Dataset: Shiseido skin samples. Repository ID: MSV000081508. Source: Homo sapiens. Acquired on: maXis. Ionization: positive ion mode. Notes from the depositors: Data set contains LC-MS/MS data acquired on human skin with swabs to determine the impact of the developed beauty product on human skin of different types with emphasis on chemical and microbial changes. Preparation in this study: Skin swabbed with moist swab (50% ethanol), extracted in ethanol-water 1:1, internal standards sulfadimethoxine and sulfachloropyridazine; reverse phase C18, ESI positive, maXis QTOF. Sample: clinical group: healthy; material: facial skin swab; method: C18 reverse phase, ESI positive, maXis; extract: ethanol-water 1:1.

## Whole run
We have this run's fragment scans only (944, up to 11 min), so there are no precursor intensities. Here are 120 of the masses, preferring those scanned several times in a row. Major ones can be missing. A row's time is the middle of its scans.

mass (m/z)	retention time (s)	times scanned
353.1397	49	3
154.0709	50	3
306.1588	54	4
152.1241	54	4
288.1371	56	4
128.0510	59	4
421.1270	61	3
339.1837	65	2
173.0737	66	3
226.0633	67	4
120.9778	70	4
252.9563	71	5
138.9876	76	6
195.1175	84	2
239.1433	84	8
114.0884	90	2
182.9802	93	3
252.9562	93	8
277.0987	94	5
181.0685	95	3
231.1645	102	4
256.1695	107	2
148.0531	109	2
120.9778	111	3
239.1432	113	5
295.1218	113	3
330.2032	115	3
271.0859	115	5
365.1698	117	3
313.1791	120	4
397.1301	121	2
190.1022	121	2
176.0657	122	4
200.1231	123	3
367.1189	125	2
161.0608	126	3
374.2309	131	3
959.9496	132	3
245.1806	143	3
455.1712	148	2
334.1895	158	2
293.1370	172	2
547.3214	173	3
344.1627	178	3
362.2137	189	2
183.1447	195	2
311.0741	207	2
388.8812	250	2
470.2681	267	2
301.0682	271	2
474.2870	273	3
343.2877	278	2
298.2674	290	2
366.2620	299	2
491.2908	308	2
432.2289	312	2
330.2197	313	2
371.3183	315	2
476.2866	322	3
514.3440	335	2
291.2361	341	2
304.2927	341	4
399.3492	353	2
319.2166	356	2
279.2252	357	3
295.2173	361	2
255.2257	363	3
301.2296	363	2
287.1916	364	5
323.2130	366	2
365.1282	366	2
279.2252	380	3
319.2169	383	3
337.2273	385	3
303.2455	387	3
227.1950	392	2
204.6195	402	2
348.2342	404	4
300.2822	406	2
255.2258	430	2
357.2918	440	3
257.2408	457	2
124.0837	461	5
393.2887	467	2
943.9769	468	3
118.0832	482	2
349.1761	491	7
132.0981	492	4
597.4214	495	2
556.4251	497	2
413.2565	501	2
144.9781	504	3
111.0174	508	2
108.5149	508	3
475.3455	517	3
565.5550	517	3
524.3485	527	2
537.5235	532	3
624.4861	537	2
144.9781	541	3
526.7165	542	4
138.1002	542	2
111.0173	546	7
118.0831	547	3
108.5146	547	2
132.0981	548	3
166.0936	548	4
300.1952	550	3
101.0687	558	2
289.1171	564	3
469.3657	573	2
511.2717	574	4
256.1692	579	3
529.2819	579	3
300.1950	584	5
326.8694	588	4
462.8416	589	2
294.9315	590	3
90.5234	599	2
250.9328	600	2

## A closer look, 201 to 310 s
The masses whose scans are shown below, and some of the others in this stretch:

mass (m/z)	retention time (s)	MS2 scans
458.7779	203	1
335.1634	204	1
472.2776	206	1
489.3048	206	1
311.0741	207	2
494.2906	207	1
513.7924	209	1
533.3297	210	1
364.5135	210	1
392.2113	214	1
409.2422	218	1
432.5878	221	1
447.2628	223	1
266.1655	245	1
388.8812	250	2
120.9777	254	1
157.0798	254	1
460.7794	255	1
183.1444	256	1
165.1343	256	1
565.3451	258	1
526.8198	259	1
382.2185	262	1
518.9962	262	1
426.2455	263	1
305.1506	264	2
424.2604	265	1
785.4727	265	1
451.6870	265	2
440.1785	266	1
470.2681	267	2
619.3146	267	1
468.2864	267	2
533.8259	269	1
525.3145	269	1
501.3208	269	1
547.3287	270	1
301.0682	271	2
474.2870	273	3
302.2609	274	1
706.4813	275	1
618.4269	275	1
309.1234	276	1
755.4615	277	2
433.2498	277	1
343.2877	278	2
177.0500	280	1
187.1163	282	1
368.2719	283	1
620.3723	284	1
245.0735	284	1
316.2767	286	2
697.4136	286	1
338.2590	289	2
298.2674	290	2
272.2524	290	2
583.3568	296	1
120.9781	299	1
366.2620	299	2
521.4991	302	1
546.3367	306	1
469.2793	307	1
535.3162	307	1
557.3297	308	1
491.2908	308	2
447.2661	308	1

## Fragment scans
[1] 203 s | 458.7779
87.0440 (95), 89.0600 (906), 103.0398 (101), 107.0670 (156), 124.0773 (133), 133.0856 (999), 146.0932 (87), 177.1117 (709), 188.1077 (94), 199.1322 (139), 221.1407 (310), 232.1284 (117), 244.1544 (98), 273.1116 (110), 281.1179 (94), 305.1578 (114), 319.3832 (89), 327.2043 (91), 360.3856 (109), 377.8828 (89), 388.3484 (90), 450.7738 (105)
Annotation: Small ions: 89.0600 C4H9O2+, 87.0440 C4H7O2+.

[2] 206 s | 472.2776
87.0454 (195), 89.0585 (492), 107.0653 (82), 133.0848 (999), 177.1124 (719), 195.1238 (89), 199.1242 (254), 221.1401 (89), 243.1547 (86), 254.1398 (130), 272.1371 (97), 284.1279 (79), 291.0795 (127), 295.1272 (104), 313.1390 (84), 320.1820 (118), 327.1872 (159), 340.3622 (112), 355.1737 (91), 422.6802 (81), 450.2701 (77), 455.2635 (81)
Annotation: Best ion formula, uncertain: C20H42NO11+. (p = 0.80).
Peak formulas, by exact mass:
- 87.0454 C4H7O2+
- 89.0585 C4H9O2+
- 133.0848 C6H13O3+
- 177.1124 C8H17O4+
- 195.1238 C8H19O5+
- 221.1401 C10H21O5+
- 254.1398 C13H20NO4+
- 272.1371 C9H22NO8+
- 355.1737 C18H27O7+

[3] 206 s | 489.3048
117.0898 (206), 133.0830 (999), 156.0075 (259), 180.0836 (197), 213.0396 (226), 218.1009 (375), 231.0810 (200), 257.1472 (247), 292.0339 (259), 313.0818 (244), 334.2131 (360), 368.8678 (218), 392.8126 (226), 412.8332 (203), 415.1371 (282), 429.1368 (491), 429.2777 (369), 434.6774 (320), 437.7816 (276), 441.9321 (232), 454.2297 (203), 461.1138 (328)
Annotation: Best ion formula, uncertain: C20H45N2O11+. This ion alone may not settle the call.

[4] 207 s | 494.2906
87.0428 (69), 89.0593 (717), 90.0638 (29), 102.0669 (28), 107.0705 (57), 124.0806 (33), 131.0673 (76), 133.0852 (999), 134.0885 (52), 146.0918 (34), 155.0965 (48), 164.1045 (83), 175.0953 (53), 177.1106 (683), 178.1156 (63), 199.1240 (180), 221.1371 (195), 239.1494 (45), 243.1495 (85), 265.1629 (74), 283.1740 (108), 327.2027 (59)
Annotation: Small ions: 89.0593 C4H9O2+, 87.0428 C4H7O2+.

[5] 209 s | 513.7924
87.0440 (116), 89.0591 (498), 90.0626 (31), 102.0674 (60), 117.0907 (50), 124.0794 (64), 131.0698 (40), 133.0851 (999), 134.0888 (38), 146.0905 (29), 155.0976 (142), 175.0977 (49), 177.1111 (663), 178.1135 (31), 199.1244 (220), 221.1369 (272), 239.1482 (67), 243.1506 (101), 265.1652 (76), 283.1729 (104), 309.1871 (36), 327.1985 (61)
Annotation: Small ions: 89.0591 C4H9O2+, 87.0440 C4H7O2+.

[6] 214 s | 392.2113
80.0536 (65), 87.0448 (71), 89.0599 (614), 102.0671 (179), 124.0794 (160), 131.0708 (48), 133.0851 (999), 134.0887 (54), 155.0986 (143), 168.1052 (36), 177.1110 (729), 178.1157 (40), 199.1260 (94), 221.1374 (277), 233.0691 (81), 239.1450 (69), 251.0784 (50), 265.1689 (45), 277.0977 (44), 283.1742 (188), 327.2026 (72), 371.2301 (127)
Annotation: Small ions: 89.0599 C4H9O2+, 87.0448 C4H7O2+.

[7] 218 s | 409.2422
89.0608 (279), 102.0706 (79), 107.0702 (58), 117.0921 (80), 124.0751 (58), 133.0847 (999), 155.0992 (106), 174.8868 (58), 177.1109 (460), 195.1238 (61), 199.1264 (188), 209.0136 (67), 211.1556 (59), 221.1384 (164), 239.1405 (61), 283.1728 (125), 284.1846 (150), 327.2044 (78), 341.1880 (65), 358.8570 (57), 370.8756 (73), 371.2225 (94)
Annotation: Tentatively C#CCOCCOCCOCCOCCOCCOCCOCCOCCO or a related isomer (C19H36O9, [M+H]+). (p = 0.50).
Peak formulas, by exact mass:
- 89.0608 C4H9O2+
- 107.0702 C4H11O3+
- 117.0921 C6H13O2+
- 133.0847 C6H13O3+
- 177.1109 C8H17O4+
- 195.1238 C8H19O5+
- 221.1384 C10H21O5+ loss of C9H16O4
- 283.1728 C12H27O7+ loss of C7H10O2
- 327.2044 C14H31O8+ loss of C5H6O
Candidates for C19H36O9 [M+H]+, with the chance of each:
- C#CCOCCOCCOCCOCCOCCOCCOCCOCCO (40%)
- something else (60%)

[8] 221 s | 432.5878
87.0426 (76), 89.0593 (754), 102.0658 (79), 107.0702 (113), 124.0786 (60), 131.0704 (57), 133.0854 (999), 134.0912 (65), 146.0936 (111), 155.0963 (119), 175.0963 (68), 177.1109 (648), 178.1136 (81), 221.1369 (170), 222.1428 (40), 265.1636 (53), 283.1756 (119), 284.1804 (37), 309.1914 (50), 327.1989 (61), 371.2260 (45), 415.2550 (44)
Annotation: Small ions: 89.0593 C4H9O2+, 87.0426 C4H7O2+.

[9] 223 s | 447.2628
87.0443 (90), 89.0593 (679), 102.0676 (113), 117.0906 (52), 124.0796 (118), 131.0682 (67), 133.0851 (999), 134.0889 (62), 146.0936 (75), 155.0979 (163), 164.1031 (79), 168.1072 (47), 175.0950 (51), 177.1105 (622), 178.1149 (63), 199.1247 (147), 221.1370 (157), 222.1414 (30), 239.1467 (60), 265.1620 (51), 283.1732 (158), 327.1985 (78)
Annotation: Small ions: 89.0593 C4H9O2+, 87.0443 C4H7O2+.

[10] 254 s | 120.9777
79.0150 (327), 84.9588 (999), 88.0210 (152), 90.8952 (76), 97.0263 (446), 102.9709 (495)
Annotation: Reads as inorganic or metal-containing ion. (p = 0.80)

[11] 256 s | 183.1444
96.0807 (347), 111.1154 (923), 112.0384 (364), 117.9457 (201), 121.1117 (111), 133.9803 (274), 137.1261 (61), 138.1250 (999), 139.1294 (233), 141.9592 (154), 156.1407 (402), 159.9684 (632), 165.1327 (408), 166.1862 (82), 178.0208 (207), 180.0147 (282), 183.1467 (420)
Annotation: Precursor loses H2O to 165.1327.

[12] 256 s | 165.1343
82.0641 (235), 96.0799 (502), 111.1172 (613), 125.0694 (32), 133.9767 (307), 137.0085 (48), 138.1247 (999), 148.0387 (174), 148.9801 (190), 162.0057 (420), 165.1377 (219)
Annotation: Precursor loses HCN to 138.1247.

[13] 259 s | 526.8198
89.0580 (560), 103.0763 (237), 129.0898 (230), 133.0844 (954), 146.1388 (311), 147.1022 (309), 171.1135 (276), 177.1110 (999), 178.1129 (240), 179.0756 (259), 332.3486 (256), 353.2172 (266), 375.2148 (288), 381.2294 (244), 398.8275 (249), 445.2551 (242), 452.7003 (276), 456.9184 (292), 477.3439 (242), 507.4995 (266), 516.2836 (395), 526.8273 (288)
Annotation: Small ions: 146.1388 C5H16N5+, 89.0580 C4H9O2+.

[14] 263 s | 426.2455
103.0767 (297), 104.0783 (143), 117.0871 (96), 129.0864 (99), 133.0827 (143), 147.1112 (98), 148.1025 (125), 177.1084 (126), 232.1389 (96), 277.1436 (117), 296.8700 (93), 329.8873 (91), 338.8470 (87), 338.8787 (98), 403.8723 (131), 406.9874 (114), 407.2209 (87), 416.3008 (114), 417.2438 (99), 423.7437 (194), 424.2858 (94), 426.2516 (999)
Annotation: Small ions: 147.1112 C6H15N2O2+.

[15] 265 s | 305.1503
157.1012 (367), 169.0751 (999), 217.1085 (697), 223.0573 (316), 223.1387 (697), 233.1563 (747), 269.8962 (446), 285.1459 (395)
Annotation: Best ion formula, uncertain: C19H22NaO2+. This ion alone may not settle the call.

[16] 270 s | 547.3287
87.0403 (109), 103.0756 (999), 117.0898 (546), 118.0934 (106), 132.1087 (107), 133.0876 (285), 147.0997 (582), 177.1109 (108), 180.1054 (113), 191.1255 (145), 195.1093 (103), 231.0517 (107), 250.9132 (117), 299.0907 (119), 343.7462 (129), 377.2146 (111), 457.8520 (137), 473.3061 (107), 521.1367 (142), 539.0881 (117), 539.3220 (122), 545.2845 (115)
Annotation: Best ion formula, uncertain: C24H51O13+. A better scan would help confirm this. Much of the strong signal is not assigned to this ion.

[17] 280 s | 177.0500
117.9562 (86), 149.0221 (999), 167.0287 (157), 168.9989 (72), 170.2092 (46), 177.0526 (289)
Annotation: No annotation.

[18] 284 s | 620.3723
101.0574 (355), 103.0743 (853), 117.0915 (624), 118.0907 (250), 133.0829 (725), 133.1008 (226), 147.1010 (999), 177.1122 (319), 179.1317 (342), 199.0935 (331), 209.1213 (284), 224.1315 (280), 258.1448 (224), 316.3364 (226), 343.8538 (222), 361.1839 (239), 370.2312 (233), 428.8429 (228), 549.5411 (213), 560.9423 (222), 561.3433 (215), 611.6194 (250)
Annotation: Best ion formula, uncertain: C30H54NO12+. A better scan would help confirm this. (p = 0.74).
Peak formulas, by exact mass:
- 103.0743 C5H11O2+
- 117.0915 C6H13O2+
- 133.1008 C10H13+
- 147.1010 C7H15O3+
- 177.1122 C8H17O4+
- 361.1839 C17H29O8+

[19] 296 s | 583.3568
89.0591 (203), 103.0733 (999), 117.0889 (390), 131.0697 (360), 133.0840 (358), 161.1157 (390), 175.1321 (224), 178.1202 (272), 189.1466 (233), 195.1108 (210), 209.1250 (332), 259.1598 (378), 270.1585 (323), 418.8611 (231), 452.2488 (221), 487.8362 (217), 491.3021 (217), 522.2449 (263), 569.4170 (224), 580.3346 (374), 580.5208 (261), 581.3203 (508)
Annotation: Small ions: 89.0591 C4H9O2+.

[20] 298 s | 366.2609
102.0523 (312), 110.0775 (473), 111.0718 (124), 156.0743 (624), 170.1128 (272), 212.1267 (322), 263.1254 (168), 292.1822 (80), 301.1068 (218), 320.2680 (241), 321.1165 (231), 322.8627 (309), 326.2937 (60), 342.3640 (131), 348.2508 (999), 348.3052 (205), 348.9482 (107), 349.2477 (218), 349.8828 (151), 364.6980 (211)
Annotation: Best ion formula, uncertain: C21H36NO4+. A better scan would help confirm this.

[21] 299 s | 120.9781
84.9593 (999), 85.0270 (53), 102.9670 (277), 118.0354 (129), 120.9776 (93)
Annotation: Reads as inorganic or metal-containing ion. A better scan would help confirm this. (p = 0.77)

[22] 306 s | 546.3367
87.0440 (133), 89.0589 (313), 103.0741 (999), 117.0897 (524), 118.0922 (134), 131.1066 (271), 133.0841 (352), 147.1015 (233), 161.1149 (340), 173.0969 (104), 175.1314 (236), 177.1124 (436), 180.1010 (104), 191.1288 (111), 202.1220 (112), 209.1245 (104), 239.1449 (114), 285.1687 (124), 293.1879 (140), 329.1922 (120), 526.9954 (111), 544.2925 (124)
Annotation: Small ions: 89.0589 C4H9O2+, 87.0440 C4H7O2+.

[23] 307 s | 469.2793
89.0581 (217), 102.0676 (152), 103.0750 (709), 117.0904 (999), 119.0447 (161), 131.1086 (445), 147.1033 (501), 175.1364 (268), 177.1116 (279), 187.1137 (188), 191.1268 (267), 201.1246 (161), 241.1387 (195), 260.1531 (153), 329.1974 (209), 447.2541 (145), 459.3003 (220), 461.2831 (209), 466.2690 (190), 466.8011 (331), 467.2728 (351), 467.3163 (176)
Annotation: Small ions: 131.1086 C7H15O2+, 89.0581 C4H9O2+.

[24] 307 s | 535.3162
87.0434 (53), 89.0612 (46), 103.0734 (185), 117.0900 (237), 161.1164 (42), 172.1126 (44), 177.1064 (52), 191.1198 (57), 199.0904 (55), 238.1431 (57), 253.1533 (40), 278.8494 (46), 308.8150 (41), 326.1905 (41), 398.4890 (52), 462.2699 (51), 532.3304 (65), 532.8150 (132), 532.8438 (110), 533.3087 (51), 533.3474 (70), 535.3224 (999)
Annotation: Small ions: 89.0612 C4H9O2+, 87.0434 C4H7O2+.

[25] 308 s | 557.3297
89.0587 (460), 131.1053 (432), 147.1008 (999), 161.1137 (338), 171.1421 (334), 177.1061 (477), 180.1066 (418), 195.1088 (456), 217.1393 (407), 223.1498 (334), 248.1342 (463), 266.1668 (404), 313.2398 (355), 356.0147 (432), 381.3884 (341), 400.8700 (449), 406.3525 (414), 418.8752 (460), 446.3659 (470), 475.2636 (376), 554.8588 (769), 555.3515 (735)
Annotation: Best ion formula, uncertain: C29H49O10+. This ion alone may not settle the call.

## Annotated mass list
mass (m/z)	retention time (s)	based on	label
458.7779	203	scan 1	unknown
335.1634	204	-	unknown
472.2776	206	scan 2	tentatively C20H42NO11+, in a PEG-type series, so probably a contaminant
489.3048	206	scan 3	tentatively C20H45N2O11+
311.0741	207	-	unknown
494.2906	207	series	likely a PEG-type polymer or detergent, one of a series 44.026 Da apart in neutral mass
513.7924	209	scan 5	unknown
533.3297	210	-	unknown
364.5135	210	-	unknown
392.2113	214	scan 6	unknown
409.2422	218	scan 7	tentatively C#CCOCCOCCOCCOCCOCCOCCOCCOCCO or an isomer, C19H36O9 [M+H]+, usually a lab contaminant
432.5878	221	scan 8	unknown
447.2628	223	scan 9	unknown
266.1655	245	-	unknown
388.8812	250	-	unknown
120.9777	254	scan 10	probably an inorganic or metal-containing ion
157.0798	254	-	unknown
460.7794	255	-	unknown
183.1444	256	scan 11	unknown
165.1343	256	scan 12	unknown
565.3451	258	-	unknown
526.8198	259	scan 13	unknown
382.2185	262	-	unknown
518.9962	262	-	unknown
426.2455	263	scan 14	unknown
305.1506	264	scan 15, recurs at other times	tentatively C19H22NaO2+ (perhaps background, or a peak's tail)
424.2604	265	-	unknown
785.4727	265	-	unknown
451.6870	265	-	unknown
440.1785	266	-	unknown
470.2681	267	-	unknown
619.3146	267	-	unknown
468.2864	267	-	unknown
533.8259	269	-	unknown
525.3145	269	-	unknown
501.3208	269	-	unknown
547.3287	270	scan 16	tentatively C24H51O13+ (the spectrum may be mixed)
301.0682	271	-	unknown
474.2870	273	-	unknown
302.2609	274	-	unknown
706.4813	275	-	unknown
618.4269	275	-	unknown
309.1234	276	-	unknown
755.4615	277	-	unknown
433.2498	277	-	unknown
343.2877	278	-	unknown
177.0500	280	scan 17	unknown
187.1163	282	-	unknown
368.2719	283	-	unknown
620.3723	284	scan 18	tentatively C30H54NO12+
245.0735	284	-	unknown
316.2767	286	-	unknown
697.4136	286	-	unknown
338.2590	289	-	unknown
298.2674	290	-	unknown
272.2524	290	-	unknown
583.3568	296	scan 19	unknown
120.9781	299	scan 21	probably an inorganic or metal-containing ion
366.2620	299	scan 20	tentatively C21H36NO4+
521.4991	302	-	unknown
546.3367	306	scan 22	unknown
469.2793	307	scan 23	unknown
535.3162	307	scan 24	unknown
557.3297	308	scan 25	tentatively C29H49O10+
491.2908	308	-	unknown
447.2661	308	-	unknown